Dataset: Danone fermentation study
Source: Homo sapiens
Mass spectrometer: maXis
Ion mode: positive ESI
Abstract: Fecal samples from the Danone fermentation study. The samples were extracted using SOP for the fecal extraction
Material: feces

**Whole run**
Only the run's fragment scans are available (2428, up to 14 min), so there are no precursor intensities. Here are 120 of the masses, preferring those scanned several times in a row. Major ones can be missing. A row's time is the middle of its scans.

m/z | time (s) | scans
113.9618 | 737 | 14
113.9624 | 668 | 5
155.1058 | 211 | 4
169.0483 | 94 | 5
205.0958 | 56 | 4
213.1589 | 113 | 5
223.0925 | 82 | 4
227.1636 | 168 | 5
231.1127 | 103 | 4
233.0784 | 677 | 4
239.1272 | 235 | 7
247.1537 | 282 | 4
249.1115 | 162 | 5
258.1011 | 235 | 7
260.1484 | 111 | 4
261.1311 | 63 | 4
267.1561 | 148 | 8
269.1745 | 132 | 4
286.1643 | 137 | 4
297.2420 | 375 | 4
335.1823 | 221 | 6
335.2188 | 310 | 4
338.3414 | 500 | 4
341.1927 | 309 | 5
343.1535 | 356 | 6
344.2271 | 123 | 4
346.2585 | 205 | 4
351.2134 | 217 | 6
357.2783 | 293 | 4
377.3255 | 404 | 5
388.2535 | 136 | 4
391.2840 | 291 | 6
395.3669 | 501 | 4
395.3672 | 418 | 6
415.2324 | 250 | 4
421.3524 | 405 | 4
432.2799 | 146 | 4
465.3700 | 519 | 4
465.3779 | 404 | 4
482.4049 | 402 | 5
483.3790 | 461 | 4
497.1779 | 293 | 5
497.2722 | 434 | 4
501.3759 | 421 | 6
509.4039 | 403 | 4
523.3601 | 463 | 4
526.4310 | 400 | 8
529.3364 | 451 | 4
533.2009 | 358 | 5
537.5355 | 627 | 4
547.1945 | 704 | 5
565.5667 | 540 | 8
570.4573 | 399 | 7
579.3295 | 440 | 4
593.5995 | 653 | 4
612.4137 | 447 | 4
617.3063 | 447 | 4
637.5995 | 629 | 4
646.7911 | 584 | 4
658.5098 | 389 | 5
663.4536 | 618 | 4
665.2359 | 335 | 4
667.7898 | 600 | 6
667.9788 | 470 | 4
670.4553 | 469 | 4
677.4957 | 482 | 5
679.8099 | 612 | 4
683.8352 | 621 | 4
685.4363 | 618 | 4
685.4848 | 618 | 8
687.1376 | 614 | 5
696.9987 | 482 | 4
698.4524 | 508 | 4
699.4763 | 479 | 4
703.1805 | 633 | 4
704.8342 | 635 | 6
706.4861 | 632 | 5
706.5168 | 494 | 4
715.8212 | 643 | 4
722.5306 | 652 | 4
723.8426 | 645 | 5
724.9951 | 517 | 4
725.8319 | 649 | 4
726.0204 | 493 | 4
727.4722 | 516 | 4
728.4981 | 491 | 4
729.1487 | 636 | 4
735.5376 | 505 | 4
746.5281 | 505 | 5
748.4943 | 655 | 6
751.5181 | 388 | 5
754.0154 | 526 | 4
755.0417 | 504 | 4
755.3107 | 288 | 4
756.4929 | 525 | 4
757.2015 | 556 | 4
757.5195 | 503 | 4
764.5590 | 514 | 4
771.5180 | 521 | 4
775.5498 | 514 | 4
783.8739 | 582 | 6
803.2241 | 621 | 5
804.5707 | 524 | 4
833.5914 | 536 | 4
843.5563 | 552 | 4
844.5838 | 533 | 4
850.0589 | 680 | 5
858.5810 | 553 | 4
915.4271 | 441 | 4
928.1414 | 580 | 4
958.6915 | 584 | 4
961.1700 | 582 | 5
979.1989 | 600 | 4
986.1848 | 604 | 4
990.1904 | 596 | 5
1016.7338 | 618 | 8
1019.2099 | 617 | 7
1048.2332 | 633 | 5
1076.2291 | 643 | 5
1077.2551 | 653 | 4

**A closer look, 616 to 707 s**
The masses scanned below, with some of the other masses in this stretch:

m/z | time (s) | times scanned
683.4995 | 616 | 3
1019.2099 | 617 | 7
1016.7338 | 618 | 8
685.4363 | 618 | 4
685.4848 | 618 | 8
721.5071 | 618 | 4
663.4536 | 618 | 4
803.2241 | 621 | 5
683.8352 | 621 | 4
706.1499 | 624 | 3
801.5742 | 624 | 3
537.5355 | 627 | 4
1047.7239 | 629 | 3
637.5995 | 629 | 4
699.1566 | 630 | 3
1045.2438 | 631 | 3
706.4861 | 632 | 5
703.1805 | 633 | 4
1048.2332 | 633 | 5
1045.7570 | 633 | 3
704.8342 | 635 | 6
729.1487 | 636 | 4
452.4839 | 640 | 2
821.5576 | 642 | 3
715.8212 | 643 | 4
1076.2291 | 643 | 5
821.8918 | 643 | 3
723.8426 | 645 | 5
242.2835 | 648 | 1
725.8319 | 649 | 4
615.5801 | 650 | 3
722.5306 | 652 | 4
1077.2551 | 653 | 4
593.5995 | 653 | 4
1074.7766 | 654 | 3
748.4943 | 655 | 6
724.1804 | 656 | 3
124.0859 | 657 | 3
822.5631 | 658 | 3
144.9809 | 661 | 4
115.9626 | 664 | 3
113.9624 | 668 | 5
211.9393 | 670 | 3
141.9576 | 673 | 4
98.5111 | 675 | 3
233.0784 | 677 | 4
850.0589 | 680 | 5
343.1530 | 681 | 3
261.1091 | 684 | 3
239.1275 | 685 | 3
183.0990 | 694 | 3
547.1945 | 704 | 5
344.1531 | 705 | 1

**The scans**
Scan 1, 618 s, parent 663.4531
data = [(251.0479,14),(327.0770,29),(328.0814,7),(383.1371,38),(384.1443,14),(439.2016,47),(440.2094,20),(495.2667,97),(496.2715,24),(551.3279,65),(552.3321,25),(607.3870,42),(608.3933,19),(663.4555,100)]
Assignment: [M+H]+, C42H63O4P, CC(C)(C)c1ccc(OP(=O)(Oc2ccc(C(C)(C)C)cc2C(C)(C)C)Oc2ccc(C(C)(C)C)cc2C(C)(C)C)c(C(C)(C)C)c1, Tris(2,4-di-tert-butylphenyl)phosphate [level 2] Isomers are not excluded.
Fragment ions:
  m/z 663.4555 C42H64O4P+ (precursor)
  m/z 607.3870 C38H56O4P+ (C4H8 lost)
  m/z 551.3279 C34H48O4P+ (C8H16 lost)
  m/z 440.2094 C26H33O4P+•
  m/z 439.2016 C26H32O4P+
  m/z 383.1371 C22H24O4P+

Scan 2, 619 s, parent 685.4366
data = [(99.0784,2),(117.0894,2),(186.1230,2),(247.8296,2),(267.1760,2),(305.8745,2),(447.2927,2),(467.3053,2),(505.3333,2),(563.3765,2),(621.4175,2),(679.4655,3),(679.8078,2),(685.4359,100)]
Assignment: Elutes with scan 1, and the two masses fit one molecule, C42H63O4P, as [M+H]+ there and [M+Na]+ here. The ion is then C42H63NaO4P+.

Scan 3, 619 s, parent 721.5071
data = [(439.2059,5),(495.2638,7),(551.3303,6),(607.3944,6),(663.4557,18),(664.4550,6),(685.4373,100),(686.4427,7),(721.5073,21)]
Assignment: Best ion formula, uncertain: C44H70N2O4P+. This ion alone may not settle the call. Much of the strong signal is not assigned to this ion.

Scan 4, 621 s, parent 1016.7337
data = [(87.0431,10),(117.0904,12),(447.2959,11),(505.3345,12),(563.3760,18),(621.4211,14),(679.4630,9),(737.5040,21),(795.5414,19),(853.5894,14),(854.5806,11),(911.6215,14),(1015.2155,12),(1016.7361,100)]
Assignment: By mass alone: 117.0904 C6H13O2+, 87.0431 C4H7O2+. No formula scored well. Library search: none.

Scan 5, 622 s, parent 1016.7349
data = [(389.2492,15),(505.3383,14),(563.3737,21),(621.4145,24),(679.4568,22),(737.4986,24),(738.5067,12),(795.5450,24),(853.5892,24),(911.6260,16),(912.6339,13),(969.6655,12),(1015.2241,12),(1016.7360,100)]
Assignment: No formula scored well. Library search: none.

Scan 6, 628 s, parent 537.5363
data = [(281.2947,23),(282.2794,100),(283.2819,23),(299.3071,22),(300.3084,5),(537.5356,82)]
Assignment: Ion formula C34H69N2O2+; adduct and structure open. A better scan would help confirm this.

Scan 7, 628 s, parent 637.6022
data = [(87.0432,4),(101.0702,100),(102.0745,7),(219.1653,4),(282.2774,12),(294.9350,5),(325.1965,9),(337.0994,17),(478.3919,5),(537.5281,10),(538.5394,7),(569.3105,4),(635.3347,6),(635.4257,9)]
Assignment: Likely inorganic or metal-containing ion. A better scan would help confirm this. (p = 0.66)

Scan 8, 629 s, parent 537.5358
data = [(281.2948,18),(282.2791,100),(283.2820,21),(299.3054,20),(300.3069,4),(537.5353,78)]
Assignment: [M+H]+ of C34H68N2O2; a weak lead is N-[2-(hexadecanoylamino)ethyl]hexadecanamide, CCCCCCCCCCCCCCCC(=O)NCCNC(=O)CCCCCCCCCCCCCCC or something close to it. (p = 0.68).
Fragment ions:
  m/z 537.5353 C34H69N2O2+ (precursor)
  m/z 299.3054 C18H39N2O+
  m/z 282.2791 C18H36NO+
  m/z 281.2948 C18H37N2+

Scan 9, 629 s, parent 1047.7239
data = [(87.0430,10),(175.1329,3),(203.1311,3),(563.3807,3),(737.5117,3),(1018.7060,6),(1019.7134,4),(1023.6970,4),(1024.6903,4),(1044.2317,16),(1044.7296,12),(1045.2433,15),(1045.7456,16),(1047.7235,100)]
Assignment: By mass alone: 87.0430 C4H7O2+. No formula scored well. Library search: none.

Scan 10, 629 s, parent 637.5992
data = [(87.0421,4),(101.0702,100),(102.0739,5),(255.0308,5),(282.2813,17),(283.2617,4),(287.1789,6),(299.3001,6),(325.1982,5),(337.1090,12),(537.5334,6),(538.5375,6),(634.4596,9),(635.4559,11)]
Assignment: Likely inorganic or metal-containing ion. A better scan would help confirm this. (p = 0.78)

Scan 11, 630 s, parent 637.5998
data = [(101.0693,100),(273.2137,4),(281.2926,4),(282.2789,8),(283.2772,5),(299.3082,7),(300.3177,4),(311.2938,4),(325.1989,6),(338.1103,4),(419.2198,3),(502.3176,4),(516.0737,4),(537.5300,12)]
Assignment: Likely inorganic or metal-containing ion. A better scan would help confirm this. (p = 0.78)

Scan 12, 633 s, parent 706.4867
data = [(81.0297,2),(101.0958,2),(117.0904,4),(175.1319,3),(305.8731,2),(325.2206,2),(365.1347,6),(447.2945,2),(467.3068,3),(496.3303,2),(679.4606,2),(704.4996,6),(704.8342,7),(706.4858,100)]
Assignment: By mass alone: 117.0904 C6H13O2+, 101.0958 C6H13O+. No formula scored well. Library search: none.

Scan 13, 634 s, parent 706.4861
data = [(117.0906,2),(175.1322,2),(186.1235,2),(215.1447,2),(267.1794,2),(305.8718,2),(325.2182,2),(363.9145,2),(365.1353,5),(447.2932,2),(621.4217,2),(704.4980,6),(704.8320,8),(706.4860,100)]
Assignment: By mass alone: 117.0906 C6H13O2+. No formula scored well. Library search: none.

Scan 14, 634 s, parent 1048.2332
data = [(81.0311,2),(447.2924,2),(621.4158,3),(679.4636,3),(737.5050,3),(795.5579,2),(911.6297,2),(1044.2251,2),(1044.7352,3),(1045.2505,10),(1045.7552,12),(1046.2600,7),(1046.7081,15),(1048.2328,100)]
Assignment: No formula scored well. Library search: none.

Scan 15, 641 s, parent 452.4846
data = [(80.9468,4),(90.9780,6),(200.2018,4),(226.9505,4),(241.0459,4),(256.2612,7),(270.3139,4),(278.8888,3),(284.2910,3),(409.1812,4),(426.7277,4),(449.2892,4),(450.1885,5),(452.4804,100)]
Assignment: Best ion formula, uncertain: C30H62NO+. A better scan would help confirm this.

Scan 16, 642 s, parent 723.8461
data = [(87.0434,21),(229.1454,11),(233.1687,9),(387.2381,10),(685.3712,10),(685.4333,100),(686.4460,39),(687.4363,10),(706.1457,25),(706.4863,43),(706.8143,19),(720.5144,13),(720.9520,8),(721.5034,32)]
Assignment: Losses from the precursor: NH3 to 706.8143. By mass alone: 87.0434 C4H7O2+. No formula scored well. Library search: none.

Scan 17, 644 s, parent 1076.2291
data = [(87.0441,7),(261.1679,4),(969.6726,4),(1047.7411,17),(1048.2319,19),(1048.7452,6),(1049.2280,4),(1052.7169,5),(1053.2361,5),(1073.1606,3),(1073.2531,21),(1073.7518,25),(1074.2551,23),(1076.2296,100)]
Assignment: Losses from the precursor: CO to 1048.2319. By mass alone: 87.0441 C4H7O2+. No formula scored well. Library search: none.

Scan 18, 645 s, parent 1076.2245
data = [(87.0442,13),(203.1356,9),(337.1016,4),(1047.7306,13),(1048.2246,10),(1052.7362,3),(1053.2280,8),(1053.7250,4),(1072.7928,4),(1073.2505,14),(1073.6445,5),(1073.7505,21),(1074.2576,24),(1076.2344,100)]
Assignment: Losses from the precursor: CO to 1048.2246. By mass alone: 87.0442 C4H7O2+. No formula scored well. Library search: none.

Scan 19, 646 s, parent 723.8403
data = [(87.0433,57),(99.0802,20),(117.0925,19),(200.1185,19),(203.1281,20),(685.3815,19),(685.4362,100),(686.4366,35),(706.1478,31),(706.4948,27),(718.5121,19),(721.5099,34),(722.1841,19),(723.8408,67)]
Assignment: By mass alone: 99.0802 C6H11O+, 87.0433 C4H7O2+. No formula scored well. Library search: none.

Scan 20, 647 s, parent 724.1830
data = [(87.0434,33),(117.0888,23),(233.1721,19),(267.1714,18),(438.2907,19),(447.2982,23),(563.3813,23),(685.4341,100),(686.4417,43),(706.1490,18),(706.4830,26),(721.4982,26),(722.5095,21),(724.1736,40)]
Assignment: By mass alone: 87.0434 C4H7O2+. No formula scored well. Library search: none.

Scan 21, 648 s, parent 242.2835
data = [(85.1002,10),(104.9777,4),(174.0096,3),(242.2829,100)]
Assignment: Ion formula C16H36N+; adduct and structure open. (p = 1.00).
Fragment ions:
  m/z 242.2829 C16H36N+ (precursor)
  m/z 85.1002 C6H13+ (C10H23N lost)

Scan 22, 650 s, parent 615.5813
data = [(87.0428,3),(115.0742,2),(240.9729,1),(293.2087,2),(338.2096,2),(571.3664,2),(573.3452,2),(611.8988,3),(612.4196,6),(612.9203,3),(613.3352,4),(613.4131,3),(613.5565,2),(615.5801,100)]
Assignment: Best ion formula, uncertain: C38H76N2NaO2+. This ion alone may not settle the call.

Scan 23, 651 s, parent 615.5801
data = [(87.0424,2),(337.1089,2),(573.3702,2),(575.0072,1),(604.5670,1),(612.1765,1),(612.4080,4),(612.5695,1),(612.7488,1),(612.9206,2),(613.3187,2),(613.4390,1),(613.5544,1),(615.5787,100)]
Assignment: Best ion formula, uncertain: C38H76N2NaO2+. This ion alone may not settle the call.

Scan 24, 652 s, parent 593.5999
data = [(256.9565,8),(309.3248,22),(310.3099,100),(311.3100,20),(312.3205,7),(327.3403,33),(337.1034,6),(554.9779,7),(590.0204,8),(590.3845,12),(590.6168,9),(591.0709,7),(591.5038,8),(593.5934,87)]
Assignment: [M+H]+ of C38H76N2O2; a weak lead is CCCCCCCCCCCCCCCCCC(=O)NCCNC(=O)CCCCCCCCCCCCCCCCC or something close to it. A better scan would help confirm this. (p = 0.62).
Fragment ions:
  m/z 593.5934 C38H77N2O2+ (precursor)
  m/z 310.3099 C20H40NO+
  m/z 309.3248 C20H41N2+

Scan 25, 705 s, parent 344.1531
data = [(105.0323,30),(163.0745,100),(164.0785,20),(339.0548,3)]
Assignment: Candidate ion formulas, none certain: C12H26NO10+, score 0.09. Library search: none.

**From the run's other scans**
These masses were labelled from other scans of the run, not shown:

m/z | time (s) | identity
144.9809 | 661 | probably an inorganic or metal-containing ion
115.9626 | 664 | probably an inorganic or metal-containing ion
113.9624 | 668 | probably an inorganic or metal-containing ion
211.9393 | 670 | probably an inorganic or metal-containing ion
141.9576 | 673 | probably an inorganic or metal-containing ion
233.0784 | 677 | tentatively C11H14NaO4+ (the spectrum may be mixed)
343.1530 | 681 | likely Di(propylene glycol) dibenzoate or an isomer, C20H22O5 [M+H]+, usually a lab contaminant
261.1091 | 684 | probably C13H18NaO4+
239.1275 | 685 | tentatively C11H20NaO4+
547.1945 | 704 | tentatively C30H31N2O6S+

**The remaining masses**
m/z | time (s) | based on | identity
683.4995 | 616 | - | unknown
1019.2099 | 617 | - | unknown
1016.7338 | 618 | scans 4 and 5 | unknown
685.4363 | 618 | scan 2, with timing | probably [M+Na]+ of the molecule that gives 663.4536 (putatively Tris(2,4-di-tert-butylphenyl)phosphate), usually a lab contaminant
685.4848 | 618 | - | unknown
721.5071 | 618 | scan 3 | tentatively C44H70N2O4P+ (the spectrum may be mixed)
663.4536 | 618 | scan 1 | putatively Tris(2,4-di-tert-butylphenyl)phosphate, C42H63O4P [M+H]+, usually a lab contaminant
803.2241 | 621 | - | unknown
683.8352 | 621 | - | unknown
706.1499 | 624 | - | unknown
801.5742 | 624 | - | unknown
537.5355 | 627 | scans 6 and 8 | tentatively N-[2-(hexadecanoylamino)ethyl]hexadecanamide or an isomer, C34H68N2O2 [M+H]+, usually a lab contaminant
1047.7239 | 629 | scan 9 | unknown
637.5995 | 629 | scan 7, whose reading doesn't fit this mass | unknown
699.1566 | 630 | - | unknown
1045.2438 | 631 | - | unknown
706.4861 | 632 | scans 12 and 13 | unknown
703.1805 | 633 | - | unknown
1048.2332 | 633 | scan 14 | unknown
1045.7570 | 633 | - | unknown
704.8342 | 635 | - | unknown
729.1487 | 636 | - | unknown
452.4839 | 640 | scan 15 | tentatively C30H62NO+
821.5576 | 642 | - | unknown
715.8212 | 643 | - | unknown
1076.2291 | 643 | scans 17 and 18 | unknown
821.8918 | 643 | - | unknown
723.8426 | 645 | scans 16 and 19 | unknown
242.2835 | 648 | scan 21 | C16H36N+
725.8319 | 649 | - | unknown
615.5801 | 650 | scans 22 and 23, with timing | probably [M+Na]+ of the molecule that gives 593.5995 (C38H76N2O2), usually a lab contaminant
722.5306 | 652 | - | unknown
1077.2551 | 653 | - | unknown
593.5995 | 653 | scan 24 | tentatively CCCCCCCCCCCCCCCCCC(=O)NCCNC(=O)CCCCCCCCCCCCCCCCC or an isomer, C38H76N2O2 [M+H]+, usually a lab contaminant
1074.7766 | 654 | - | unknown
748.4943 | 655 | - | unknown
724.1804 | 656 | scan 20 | unknown
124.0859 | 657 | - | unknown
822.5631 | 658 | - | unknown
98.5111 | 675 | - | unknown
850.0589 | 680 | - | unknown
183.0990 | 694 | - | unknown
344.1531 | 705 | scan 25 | unknown

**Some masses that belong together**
- At 618 s, 2 masses probably come from one molecule, putatively Tris(2,4-di-tert-butylphenyl)phosphate (C42H63O4P), usually a lab contaminant: 663.4536 [M+H]+ and 685.4363 [M+Na]+.
- At 653 s, 2 masses probably come from one molecule, tentatively CCCCCCCCCCCCCCCCCC(=O)NCCNC(=O)CCCCCCCCCCCCCCCCC or an isomer (C38H76N2O2), usually a lab contaminant: 593.5995 [M+H]+ and 615.5801 [M+Na]+.